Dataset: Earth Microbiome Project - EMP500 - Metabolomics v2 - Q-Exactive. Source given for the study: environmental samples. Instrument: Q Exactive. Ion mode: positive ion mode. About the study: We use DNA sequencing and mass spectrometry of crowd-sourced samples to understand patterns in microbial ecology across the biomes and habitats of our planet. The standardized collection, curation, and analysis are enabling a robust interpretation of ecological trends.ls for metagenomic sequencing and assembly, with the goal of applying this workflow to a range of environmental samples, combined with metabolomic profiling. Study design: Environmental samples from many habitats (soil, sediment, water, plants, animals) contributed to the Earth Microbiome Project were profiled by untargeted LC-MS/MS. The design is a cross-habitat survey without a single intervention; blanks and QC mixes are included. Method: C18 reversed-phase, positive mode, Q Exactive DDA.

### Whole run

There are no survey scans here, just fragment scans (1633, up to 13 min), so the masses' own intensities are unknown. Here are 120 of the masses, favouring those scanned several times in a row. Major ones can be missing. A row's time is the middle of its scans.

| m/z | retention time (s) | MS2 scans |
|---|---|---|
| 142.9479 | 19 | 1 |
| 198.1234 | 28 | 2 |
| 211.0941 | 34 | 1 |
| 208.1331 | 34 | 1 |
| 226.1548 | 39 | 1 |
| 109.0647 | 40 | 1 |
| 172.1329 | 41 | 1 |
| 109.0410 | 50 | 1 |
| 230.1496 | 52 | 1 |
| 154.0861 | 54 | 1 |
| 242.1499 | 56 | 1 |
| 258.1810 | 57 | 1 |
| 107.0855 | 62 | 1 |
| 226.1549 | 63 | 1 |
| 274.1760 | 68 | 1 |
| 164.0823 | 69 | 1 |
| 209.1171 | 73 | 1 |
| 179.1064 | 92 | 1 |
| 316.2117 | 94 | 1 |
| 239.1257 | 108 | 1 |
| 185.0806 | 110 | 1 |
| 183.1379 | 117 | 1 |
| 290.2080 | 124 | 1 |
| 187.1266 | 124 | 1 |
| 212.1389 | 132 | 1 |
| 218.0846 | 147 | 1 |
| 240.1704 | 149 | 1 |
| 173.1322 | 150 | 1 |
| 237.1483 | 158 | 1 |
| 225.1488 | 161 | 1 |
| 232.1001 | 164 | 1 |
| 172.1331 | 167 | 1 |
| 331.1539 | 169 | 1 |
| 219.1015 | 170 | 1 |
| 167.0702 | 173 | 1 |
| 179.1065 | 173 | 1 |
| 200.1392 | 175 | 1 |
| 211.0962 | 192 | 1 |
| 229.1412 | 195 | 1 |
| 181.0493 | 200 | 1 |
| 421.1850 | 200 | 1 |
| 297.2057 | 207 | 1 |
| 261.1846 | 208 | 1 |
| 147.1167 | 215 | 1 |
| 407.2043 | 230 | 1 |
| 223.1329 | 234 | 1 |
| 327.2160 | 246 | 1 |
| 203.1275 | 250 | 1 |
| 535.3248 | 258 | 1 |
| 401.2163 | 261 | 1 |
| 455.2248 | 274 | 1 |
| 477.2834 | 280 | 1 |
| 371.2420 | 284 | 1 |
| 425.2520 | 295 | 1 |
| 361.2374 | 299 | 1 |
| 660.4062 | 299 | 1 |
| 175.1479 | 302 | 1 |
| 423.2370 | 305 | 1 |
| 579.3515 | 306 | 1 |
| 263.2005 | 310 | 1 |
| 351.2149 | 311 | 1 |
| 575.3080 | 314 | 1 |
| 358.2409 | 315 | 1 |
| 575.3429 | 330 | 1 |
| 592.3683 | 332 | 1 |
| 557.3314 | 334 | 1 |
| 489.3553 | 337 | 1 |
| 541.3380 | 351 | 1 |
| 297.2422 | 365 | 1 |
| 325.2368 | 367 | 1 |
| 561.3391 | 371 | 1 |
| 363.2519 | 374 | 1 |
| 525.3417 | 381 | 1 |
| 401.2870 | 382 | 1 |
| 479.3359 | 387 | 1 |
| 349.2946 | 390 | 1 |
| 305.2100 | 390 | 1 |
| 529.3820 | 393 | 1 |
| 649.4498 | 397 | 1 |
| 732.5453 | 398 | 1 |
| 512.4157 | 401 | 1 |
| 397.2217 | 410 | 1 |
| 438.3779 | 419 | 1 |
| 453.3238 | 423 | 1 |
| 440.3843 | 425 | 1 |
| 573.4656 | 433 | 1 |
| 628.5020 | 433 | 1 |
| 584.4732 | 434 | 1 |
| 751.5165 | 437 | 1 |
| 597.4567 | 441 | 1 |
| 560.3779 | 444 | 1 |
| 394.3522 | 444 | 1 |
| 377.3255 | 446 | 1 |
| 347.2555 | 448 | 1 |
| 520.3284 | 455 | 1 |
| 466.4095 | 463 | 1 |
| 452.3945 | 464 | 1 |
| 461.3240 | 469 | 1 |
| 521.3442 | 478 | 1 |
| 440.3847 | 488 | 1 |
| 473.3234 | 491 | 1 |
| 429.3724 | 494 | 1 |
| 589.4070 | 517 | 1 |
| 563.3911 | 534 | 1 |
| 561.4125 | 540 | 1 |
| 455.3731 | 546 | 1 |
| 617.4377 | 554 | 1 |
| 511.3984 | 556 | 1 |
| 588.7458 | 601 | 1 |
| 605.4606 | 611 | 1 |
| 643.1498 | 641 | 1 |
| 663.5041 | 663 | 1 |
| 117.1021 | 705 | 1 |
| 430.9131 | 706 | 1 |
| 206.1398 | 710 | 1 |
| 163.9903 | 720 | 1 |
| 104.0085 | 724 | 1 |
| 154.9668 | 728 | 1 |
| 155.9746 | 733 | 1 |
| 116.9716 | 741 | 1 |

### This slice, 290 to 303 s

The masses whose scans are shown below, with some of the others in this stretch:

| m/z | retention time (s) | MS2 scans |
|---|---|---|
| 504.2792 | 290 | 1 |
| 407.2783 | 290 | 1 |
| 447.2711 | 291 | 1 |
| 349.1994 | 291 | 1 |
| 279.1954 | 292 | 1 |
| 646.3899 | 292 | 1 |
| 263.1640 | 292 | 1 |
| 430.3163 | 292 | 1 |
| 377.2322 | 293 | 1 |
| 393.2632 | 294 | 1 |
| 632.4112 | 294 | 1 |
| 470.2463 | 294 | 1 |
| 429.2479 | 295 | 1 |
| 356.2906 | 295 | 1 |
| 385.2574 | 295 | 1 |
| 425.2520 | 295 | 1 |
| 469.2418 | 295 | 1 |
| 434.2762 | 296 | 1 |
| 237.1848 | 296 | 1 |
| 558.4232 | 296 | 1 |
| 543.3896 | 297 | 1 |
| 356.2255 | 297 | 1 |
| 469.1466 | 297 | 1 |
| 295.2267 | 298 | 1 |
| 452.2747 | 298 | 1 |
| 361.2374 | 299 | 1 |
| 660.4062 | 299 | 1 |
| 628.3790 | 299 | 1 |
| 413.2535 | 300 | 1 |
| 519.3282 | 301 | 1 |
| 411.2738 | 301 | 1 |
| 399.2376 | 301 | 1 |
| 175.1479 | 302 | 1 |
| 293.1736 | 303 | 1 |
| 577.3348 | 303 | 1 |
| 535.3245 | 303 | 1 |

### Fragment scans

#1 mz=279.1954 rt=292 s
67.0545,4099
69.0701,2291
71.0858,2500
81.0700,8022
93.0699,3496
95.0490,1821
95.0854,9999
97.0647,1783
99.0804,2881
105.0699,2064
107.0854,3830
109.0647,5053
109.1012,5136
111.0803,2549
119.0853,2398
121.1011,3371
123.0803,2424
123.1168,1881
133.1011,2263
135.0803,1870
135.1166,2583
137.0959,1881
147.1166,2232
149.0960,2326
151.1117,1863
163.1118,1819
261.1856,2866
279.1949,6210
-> The ion is C17H27O3+.
Assigned peaks: 279.1949 C17H27O3+ (precursor); 261.1856 C17H25O2+ loss of H2O; 163.1118 C11H15O+; 151.1117 C10H15O+; 149.0960 C10H13O+; 147.1166 C11H15+; 137.0959 C9H13O+; 135.1166 C10H15+; 135.0803 C9H11O+; 133.1011 C10H13+; 123.1168 C9H15+; 123.0803 C8H11O+; 121.1011 C9H13+; 119.0853 C9H11+; 111.0803 C7H11O+; 109.1012 C8H13+; 109.0647 C7H9O+; 107.0854 C8H11+; 105.0699 C8H9+; 99.0804 C6H11O+; 97.0647 C6H9O+; 95.0854 C7H11+; 95.0490 C6H7O+; 93.0699 C7H9+; 81.0700 C6H9+; 71.0858 C5H11+; 69.0701 C5H9+; 67.0545 C5H7+

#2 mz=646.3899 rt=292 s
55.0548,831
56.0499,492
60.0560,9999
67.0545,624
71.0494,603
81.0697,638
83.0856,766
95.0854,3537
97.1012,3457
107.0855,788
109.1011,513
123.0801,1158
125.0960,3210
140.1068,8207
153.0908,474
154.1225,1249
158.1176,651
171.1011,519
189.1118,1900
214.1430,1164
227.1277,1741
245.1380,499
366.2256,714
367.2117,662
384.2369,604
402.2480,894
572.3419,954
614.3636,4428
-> Precursor loses CH4O to 614.3636. Formula candidates: C31H56N3O11+, score 0.69. If C31H56N3O11+: assigned ions: 614.3636 C30H52N3O10+, 572.3419 C29H50NO10+, 402.2480 C20H36NO7+, 384.2369 C20H34NO6+, 367.2117 C20H31O6+, 245.1380 C12H21O5+, 227.1277 C12H19O4+, 214.1430 C11H20NO3+, 189.1118 C9H17O4+, 171.1011 C9H15O3+, 158.1176 C8H16NO2+, 154.1225 C9H16NO+, 153.0908 C9H13O2+, 140.1068 C8H14NO+, 123.0801 C8H11O+, 109.1011 C8H13+, 107.0855 C8H11+, 97.1012 C7H13+, 95.0854 C7H11+, 83.0856 C6H11+, 81.0697 C6H9+, 71.0494 C4H7O+, 67.0545 C5H7+, 56.0499 C3H6N+, 55.0548 C4H7+. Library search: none.

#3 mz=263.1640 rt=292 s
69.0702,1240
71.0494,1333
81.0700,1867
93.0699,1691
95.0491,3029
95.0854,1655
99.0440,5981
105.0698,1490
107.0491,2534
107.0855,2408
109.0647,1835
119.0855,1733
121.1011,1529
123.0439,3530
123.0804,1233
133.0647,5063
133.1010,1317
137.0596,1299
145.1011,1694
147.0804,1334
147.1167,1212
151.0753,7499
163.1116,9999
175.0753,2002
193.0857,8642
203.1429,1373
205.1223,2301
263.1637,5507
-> The ion is C16H23O3+.
Assigned peaks: 263.1637 C16H23O3+ (precursor); 205.1223 C13H17O2+ loss of C3H6O; 203.1429 C14H19O+ loss of C2H4O2; 193.0857 C11H13O3+ loss of C5H10; 175.0753 C11H11O2+ loss of C5H12O; 163.1116 C11H15O+; 151.0753 C9H11O2+; 147.1167 C11H15+; 147.0804 C10H11O+; 145.1011 C11H13+; 137.0596 C8H9O2+; 133.1010 C10H13+; 133.0647 C9H9O+; 123.0804 C8H11O+; 123.0439 C7H7O2+; 121.1011 C9H13+; 119.0855 C9H11+; 109.0647 C7H9O+; 107.0855 C8H11+; 107.0491 C7H7O+; 105.0698 C8H9+; 99.0440 C5H7O2+; 95.0854 C7H11+; 95.0491 C6H7O+; 93.0699 C7H9+; 81.0700 C6H9+; 71.0494 C4H7O+; 69.0702 C5H9+

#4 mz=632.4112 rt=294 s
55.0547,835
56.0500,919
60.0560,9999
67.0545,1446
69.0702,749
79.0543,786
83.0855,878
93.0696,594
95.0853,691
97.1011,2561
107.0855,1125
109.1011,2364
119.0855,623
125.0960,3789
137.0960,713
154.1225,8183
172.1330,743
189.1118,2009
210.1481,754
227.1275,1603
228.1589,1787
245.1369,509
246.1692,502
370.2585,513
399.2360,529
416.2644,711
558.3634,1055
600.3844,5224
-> Precursor loses CH4O to 600.3844. Formula candidates: C31H58N3O10+, score 0.66. If C31H58N3O10+: fragments: 600.3844 C30H54N3O9+, 558.3634 C29H52NO9+, 416.2644 C21H38NO7+, 370.2585 C20H36NO5+, 246.1692 C12H24NO4+, 228.1589 C12H22NO3+, 227.1275 C12H19O4+, 210.1481 C12H20NO2+, 189.1118 C9H17O4+, 172.1330 C9H18NO2+, 154.1225 C9H16NO+, 137.0960 C9H13O+, 119.0855 C9H11+, 109.1011 C8H13+, 107.0855 C8H11+, 97.1011 C7H13+, 95.0853 C7H11+, 93.0696 C7H9+, 83.0855 C6H11+, 79.0543 C6H7+, 69.0702 C5H9+, 67.0545 C5H7+, 56.0500 C3H6N+, 55.0547 C4H7+. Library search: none.

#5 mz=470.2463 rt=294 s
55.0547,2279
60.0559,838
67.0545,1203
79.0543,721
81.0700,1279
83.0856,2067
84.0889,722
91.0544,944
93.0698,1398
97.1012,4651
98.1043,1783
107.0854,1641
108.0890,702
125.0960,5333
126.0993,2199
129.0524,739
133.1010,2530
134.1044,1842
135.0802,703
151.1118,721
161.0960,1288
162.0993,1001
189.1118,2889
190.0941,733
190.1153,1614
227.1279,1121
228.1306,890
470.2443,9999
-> Fragments with one fitting formula: 151.1118 C10H15O+, 135.0802 C9H11O+, 133.1010 C10H13+, 107.0854 C8H11+, 97.1012 C7H13+, 93.0698 C7H9+, 91.0544 C7H7+, 83.0856 C6H11+, 81.0700 C6H9+, 79.0543 C6H7+, 67.0545 C5H7+. Commonly read as 91.0544 (benzyl or tropylium), though other structures fit. No formula scored well. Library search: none.

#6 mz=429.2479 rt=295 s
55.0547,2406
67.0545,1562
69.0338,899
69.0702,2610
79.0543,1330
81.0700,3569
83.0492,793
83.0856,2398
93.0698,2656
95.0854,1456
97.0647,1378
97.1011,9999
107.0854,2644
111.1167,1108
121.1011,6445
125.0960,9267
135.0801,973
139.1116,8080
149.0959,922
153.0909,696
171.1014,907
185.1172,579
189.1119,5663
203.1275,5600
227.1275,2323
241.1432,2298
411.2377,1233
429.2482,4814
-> The ion is C22H37O8+.
Assigned peaks: 429.2482 C22H37O8+ (precursor); 411.2377 C22H35O7+ loss of H2O; 241.1432 C13H21O4+; 227.1275 C12H19O4+; 203.1275 C10H19O4+; 189.1119 C9H17O4+; 185.1172 C10H17O3+; 171.1014 C9H15O3+; 153.0909 C9H13O2+; 149.0959 C10H13O+; 139.1116 C9H15O+; 135.0801 C9H11O+; 121.1011 C9H13+; 111.1167 C8H15+; 107.0854 C8H11+; 97.1011 C7H13+; 97.0647 C6H9O+; 95.0854 C7H11+; 93.0698 C7H9+; 83.0856 C6H11+; 83.0492 C5H7O+; 81.0700 C6H9+; 79.0543 C6H7+; 69.0702 C5H9+; 69.0338 C4H5O+; 67.0545 C5H7+; 55.0547 C4H7+

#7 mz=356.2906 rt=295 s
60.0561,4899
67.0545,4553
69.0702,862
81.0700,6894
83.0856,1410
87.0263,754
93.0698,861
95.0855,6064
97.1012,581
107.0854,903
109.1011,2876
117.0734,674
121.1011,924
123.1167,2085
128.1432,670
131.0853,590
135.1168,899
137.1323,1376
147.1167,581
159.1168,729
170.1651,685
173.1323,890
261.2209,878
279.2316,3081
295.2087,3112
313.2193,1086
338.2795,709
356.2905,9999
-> C19H38N3O3+; most likely C19H37N3O3 as [M+H]+. No structure assigned.
Assigned peaks: 356.2905 C19H38N3O3+ (precursor); 338.2795 C19H36N3O2+ loss of H2O; 279.2316 C18H31O2+ loss of CH7N3O; 261.2209 C18H29O+; 173.1323 C13H17+; 170.1651 C9H20N3+; 159.1168 C12H15+; 147.1167 C11H15+; 137.1323 C10H17+; 135.1168 C10H15+; 131.0853 C10H11+; 128.1432 C8H18N+; 123.1167 C9H15+; 121.1011 C9H13+; 109.1011 C8H13+; 107.0854 C8H11+; 97.1012 C7H13+; 95.0855 C7H11+; 93.0698 C7H9+; 83.0856 C6H11+; 81.0700 C6H9+; 69.0702 C5H9+; 67.0545 C5H7+
Candidates for C19H37N3O3 [M+H]+, with the chance of each: NC(N)=NCC(=CC(=O)O)CCCCCCCCCCCCCCO 0.11; none of these 0.89

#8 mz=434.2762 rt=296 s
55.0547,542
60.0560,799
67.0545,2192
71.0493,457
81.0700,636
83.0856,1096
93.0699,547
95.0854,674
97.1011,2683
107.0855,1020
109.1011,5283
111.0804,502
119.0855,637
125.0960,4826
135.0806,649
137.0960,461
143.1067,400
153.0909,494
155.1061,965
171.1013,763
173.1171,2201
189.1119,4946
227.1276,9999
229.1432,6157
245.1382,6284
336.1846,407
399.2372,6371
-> C21H40NO8+; most likely C21H36O8 as [M+NH4]+. No structure assigned.
Assigned peaks: 399.2372 C21H35O7+ loss of H2O + NH3; 245.1382 C12H21O5+; 229.1432 C12H21O4+; 227.1276 C12H19O4+; 189.1119 C9H17O4+; 173.1171 C9H17O3+; 171.1013 C9H15O3+; 155.1061 C9H15O2+; 153.0909 C9H13O2+; 143.1067 C8H15O2+; 137.0960 C9H13O+; 135.0806 C9H11O+; 119.0855 C9H11+; 111.0804 C7H11O+; 109.1011 C8H13+; 107.0855 C8H11+; 97.1011 C7H13+; 95.0854 C7H11+; 93.0699 C7H9+; 83.0856 C6H11+; 81.0700 C6H9+; 71.0493 C4H7O+; 67.0545 C5H7+; 55.0547 C4H7+

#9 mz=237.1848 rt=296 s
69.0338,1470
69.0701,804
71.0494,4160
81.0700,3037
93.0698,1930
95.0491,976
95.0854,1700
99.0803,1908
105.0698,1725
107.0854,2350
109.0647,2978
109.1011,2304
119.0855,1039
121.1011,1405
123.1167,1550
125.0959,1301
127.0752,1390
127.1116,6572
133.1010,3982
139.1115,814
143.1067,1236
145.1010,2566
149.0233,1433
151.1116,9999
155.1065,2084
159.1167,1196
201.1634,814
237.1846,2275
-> The ion is C15H25O2+.
Assigned peaks: 237.1846 C15H25O2+ (precursor); 201.1634 C15H21+ loss of 2 H2O; 159.1167 C12H15+; 155.1065 C9H15O2+ loss of C6H10; 151.1116 C10H15O+ loss of C5H10O; 143.1067 C8H15O2+ loss of C7H10; 139.1115 C9H15O+ loss of C6H10O; 133.1010 C10H13+; 127.1116 C8H15O+; 127.0752 C7H11O2+; 123.1167 C9H15+; 121.1011 C9H13+; 119.0855 C9H11+; 109.1011 C8H13+; 109.0647 C7H9O+; 107.0854 C8H11+; 105.0698 C8H9+; 99.0803 C6H11O+; 95.0854 C7H11+; 95.0491 C6H7O+; 93.0698 C7H9+; 81.0700 C6H9+; 71.0494 C4H7O+; 69.0701 C5H9+; 69.0338 C4H5O+

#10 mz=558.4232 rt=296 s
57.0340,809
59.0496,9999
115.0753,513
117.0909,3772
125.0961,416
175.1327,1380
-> PPG (9), CC(O)COC(C)COC(C)COC(C)COC(C)COC(C)COC(C)COC(C)COC(C)CO; C27H56O10, [M+NH4]+. No standard was run. Likely class: Organooxygen compounds.
Assigned peaks: 175.1327 C9H19O3+; 117.0909 C6H13O2+; 115.0753 C6H11O2+; 59.0496 C3H7O+; 57.0340 C3H5O+
Candidates for C27H56O10 [M+NH4]+, with the chance of each: PPG (9), CC(O)COC(C)COC(C)COC(C)COC(C)COC(C)COC(C)COC(C)COC(C)CO 0.91; none of these 0.09

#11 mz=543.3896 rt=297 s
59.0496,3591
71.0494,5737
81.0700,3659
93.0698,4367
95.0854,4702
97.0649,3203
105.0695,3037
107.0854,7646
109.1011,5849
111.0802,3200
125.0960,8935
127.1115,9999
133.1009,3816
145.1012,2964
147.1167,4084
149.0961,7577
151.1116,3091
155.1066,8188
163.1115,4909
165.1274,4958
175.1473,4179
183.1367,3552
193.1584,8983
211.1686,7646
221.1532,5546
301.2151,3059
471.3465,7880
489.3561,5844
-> C30H55O8+; most likely C30H54O8 as [M+H]+. No structure assigned. Likely class: Prenol lipids.
Assigned peaks: 489.3561 C30H49O5+ loss of 3 H2O; 471.3465 C30H47O4+; 221.1532 C14H21O2+; 211.1686 C13H23O2+; 193.1584 C13H21O+; 175.1473 C13H19+; 165.1274 C11H17O+; 163.1115 C11H15O+; 155.1066 C9H15O2+; 151.1116 C10H15O+; 149.0961 C10H13O+; 147.1167 C11H15+; 145.1012 C11H13+; 133.1009 C10H13+; 127.1115 C8H15O+; 111.0802 C7H11O+; 109.1011 C8H13+; 107.0854 C8H11+; 105.0695 C8H9+; 97.0649 C6H9O+; 95.0854 C7H11+; 93.0698 C7H9+; 81.0700 C6H9+; 71.0494 C4H7O+; 59.0496 C3H7O+

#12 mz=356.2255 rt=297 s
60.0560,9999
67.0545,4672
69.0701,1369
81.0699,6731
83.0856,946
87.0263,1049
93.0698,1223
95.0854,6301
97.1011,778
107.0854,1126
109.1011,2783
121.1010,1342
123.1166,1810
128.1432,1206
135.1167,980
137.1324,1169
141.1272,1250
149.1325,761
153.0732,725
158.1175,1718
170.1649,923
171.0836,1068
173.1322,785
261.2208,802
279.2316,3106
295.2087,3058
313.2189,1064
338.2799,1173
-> The ion is C19H34NO3S+.
Assigned peaks: 313.2189 C18H33O2S+ loss of HNCO; 295.2087 C18H31OS+ loss of CH3NO2; 279.2316 C18H31O2+ loss of CH3NOS; 261.2208 C18H29O+ loss of CH5NO2S; 173.1322 C13H17+; 171.0836 C9H15OS+; 158.1175 C8H16NO2+; 153.0732 C9H13S+; 149.1325 C11H17+; 141.1272 C9H17O+; 137.1324 C10H17+; 135.1167 C10H15+; 128.1432 C8H18N+; 123.1166 C9H15+; 121.1010 C9H13+; 109.1011 C8H13+; 107.0854 C8H11+; 97.1011 C7H13+; 95.0854 C7H11+; 93.0698 C7H9+; 87.0263 C4H7S+; 83.0856 C6H11+; 81.0699 C6H9+; 69.0701 C5H9+; 67.0545 C5H7+

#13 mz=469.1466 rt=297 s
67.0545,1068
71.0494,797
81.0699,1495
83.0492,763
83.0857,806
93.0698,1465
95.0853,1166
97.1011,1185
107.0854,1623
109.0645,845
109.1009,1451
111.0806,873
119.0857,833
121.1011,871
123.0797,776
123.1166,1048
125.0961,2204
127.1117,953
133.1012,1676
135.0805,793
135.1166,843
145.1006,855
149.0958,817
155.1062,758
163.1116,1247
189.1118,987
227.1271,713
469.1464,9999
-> Ion formula probably C23H26NaO9+. This ion alone may not settle the call.
Assigned peaks: 469.1464 C23H26NaO9+ (precursor); 227.1271 C12H19O4+; 189.1118 C9H17O4+; 163.1116 C11H15O+; 155.1062 C9H15O2+; 149.0958 C10H13O+; 145.1006 C11H13+; 135.1166 C10H15+; 135.0805 C9H11O+; 133.1012 C10H13+; 127.1117 C8H15O+; 123.1166 C9H15+; 123.0797 C8H11O+; 121.1011 C9H13+; 119.0857 C9H11+; 111.0806 C7H11O+; 109.1009 C8H13+; 109.0645 C7H9O+; 107.0854 C8H11+; 97.1011 C7H13+; 95.0853 C7H11+; 93.0698 C7H9+; 83.0857 C6H11+; 83.0492 C5H7O+; 81.0699 C6H9+; 71.0494 C4H7O+; 67.0545 C5H7+

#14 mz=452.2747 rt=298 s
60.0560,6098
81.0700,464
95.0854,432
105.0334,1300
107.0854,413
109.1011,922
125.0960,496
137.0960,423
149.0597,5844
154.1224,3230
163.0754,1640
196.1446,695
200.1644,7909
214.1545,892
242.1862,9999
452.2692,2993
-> Formula candidates: C23H38N3O6+, score 0.67. The first would be C23H37N3O6 as [M+H]+. If C23H38N3O6+: assigned product ions: 242.1862 C12H24N3O2+, 214.1545 C10H20N3O2+, 200.1644 C11H22NO2+, 196.1446 C10H18N3O+, 163.0754 C10H11O2+, 154.1224 C9H16NO+, 149.0597 C9H9O2+, 137.0960 C9H13O+, 109.1011 C8H13+, 107.0854 C8H11+, 105.0334 C7H5O+, 95.0854 C7H11+, 81.0700 C6H9+. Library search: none.

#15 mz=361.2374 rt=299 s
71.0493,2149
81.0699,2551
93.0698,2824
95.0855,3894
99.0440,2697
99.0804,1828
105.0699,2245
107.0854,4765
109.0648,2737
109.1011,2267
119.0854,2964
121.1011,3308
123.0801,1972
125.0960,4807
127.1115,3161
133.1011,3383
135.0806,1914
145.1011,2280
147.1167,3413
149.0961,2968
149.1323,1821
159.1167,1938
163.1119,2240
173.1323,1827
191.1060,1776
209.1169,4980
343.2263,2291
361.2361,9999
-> The ion is C22H33O4+.
Assigned peaks: 361.2361 C22H33O4+ (precursor); 343.2263 C22H31O3+ loss of H2O; 209.1169 C12H17O3+; 191.1060 C12H15O2+; 173.1323 C13H17+; 163.1119 C11H15O+; 159.1167 C12H15+; 149.1323 C11H17+; 149.0961 C10H13O+; 147.1167 C11H15+; 145.1011 C11H13+; 135.0806 C9H11O+; 133.1011 C10H13+; 127.1115 C8H15O+; 123.0801 C8H11O+; 121.1011 C9H13+; 119.0854 C9H11+; 109.1011 C8H13+; 109.0648 C7H9O+; 107.0854 C8H11+; 105.0699 C8H9+; 99.0804 C6H11O+; 99.0440 C5H7O2+; 95.0855 C7H11+; 93.0698 C7H9+; 81.0699 C6H9+; 71.0493 C4H7O+

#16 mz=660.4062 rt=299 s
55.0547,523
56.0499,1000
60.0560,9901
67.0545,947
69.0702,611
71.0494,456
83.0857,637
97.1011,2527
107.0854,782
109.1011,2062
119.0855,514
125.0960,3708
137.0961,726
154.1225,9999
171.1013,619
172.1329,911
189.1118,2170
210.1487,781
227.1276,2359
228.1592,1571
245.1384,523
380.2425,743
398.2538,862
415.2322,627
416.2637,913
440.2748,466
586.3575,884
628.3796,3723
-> Precursor loses CH4O to 628.3796. Fragments with one fitting formula: 172.1329 C9H18NO2+, 171.1013 C9H15O3+, 154.1225 C9H16NO+, 137.0961 C9H13O+, 119.0855 C9H11+, 109.1011 C8H13+, 107.0854 C8H11+, 97.1011 C7H13+, 83.0857 C6H11+, 69.0702 C5H9+, 67.0545 C5H7+. Formula candidates: C32H58N3O11+, score 0.11. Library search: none.

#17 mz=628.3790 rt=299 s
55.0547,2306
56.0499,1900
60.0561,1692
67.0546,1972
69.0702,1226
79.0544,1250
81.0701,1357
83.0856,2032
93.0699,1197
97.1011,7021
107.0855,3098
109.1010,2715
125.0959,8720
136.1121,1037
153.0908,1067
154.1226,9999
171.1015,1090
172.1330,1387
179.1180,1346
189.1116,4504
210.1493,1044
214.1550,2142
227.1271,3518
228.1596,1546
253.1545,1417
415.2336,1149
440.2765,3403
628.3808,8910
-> Fragments with one fitting formula: 172.1330 C9H18NO2+, 171.1015 C9H15O3+, 154.1226 C9H16NO+, 153.0908 C9H13O2+, 136.1121 C9H14N+, 109.1010 C8H13+, 107.0855 C8H11+, 97.1011 C7H13+, 93.0699 C7H9+, 83.0856 C6H11+, 81.0701 C6H9+, 79.0544 C6H7+, 69.0702 C5H9+, 67.0546 C5H7+, 56.0499 C3H6N+. Formula candidates: C31H54N3O10+, score 0.14. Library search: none.

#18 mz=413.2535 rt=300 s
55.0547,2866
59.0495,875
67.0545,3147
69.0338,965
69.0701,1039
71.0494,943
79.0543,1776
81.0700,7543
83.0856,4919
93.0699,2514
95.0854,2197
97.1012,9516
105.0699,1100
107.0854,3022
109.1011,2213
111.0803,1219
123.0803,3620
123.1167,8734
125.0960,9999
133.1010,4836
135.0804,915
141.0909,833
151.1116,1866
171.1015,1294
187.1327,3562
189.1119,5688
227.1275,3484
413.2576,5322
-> Formula candidates: C22H37O7+, score 0.76. If C22H37O7+: peaks explained: 227.1275 C12H19O4+, 189.1119 C9H17O4+, 187.1327 C10H19O3+, 171.1015 C9H15O3+, 151.1116 C10H15O+, 141.0909 C8H13O2+, 135.0804 C9H11O+, 133.1010 C10H13+, 123.1167 C9H15+, 123.0803 C8H11O+, 111.0803 C7H11O+, 109.1011 C8H13+, 107.0854 C8H11+, 105.0699 C8H9+, 97.1012 C7H13+, 95.0854 C7H11+, 93.0699 C7H9+, 83.0856 C6H11+, 81.0700 C6H9+, 79.0543 C6H7+, 71.0494 C4H7O+, 69.0701 C5H9+, 69.0338 C4H5O+, 67.0545 C5H7+, 59.0495 C3H7O+, 55.0547 C4H7+. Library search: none. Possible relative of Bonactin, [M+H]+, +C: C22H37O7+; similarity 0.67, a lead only.

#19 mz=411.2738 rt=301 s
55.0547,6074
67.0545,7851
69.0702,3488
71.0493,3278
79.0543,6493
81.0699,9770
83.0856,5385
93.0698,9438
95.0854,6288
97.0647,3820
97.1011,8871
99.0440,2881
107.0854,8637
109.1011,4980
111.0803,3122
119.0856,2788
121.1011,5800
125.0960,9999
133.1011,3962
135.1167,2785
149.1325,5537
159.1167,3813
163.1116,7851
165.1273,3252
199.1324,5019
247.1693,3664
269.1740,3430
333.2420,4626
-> C23H39O6+; most likely C23H38O6 as [M+H]+. No structure assigned.
Assigned peaks: 333.2420 C21H33O3+ loss of C2H6O3; 269.1740 C15H25O4+; 247.1693 C16H23O2+; 199.1324 C11H19O3+; 165.1273 C11H17O+; 163.1116 C11H15O+; 159.1167 C12H15+; 149.1325 C11H17+; 135.1167 C10H15+; 133.1011 C10H13+; 121.1011 C9H13+; 119.0856 C9H11+; 111.0803 C7H11O+; 109.1011 C8H13+; 107.0854 C8H11+; 99.0440 C5H7O2+; 97.1011 C7H13+; 97.0647 C6H9O+; 95.0854 C7H11+; 93.0698 C7H9+; 83.0856 C6H11+; 81.0699 C6H9+; 79.0543 C6H7+; 71.0493 C4H7O+; 69.0702 C5H9+; 67.0545 C5H7+; 55.0547 C4H7+

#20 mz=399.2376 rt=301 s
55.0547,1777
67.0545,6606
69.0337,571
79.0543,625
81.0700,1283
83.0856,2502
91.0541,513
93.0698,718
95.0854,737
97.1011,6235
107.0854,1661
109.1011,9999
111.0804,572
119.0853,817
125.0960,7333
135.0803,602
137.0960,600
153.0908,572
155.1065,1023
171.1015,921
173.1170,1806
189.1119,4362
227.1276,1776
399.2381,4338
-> The ion is C21H35O7+.
Assigned peaks: 399.2381 C21H35O7+ (precursor); 227.1276 C12H19O4+; 189.1119 C9H17O4+; 173.1170 C9H17O3+; 171.1015 C9H15O3+; 155.1065 C9H15O2+; 153.0908 C9H13O2+; 137.0960 C9H13O+; 135.0803 C9H11O+; 119.0853 C9H11+; 111.0804 C7H11O+; 109.1011 C8H13+; 107.0854 C8H11+; 97.1011 C7H13+; 95.0854 C7H11+; 93.0698 C7H9+; 91.0541 C7H7+; 83.0856 C6H11+; 81.0700 C6H9+; 79.0543 C6H7+; 69.0337 C4H5O+; 67.0545 C5H7+; 55.0547 C4H7+

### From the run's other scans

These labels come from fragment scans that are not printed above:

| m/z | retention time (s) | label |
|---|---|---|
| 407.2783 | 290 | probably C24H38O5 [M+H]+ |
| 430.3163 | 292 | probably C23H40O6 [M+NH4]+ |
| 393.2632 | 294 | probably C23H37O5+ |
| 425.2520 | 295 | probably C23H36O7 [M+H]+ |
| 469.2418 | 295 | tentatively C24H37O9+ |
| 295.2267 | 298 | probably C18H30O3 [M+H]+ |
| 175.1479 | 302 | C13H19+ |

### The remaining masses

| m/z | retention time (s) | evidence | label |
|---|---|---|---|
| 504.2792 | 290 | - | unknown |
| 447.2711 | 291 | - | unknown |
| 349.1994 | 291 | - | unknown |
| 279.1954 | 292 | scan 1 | C17H27O3+ |
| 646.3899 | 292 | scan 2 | unknown |
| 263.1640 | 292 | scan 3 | C16H23O3+ |
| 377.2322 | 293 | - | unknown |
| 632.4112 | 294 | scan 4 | unknown |
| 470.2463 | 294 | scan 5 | unknown |
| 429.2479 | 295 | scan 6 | C22H37O8+ |
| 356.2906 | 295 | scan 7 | probably C19H37N3O3 [M+H]+ |
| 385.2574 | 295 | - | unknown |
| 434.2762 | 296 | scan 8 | probably C21H36O8 [M+NH4]+ |
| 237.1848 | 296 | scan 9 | C15H25O2+ |
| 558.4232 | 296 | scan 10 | PPG (9), C27H56O10 [M+NH4]+, usually a lab contaminant |
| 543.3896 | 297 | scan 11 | probably C30H54O8 [M+H]+ |
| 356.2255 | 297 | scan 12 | C19H34NO3S+ |
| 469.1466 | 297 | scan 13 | tentatively C23H26NaO9+ |
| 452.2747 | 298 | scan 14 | unknown |
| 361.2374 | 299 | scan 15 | C22H33O4+ |
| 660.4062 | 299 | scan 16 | unknown |
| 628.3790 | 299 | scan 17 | unknown |
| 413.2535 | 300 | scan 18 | unknown |
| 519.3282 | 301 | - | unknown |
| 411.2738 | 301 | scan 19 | probably C23H38O6 [M+H]+ |
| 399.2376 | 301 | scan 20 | C21H35O7+ |
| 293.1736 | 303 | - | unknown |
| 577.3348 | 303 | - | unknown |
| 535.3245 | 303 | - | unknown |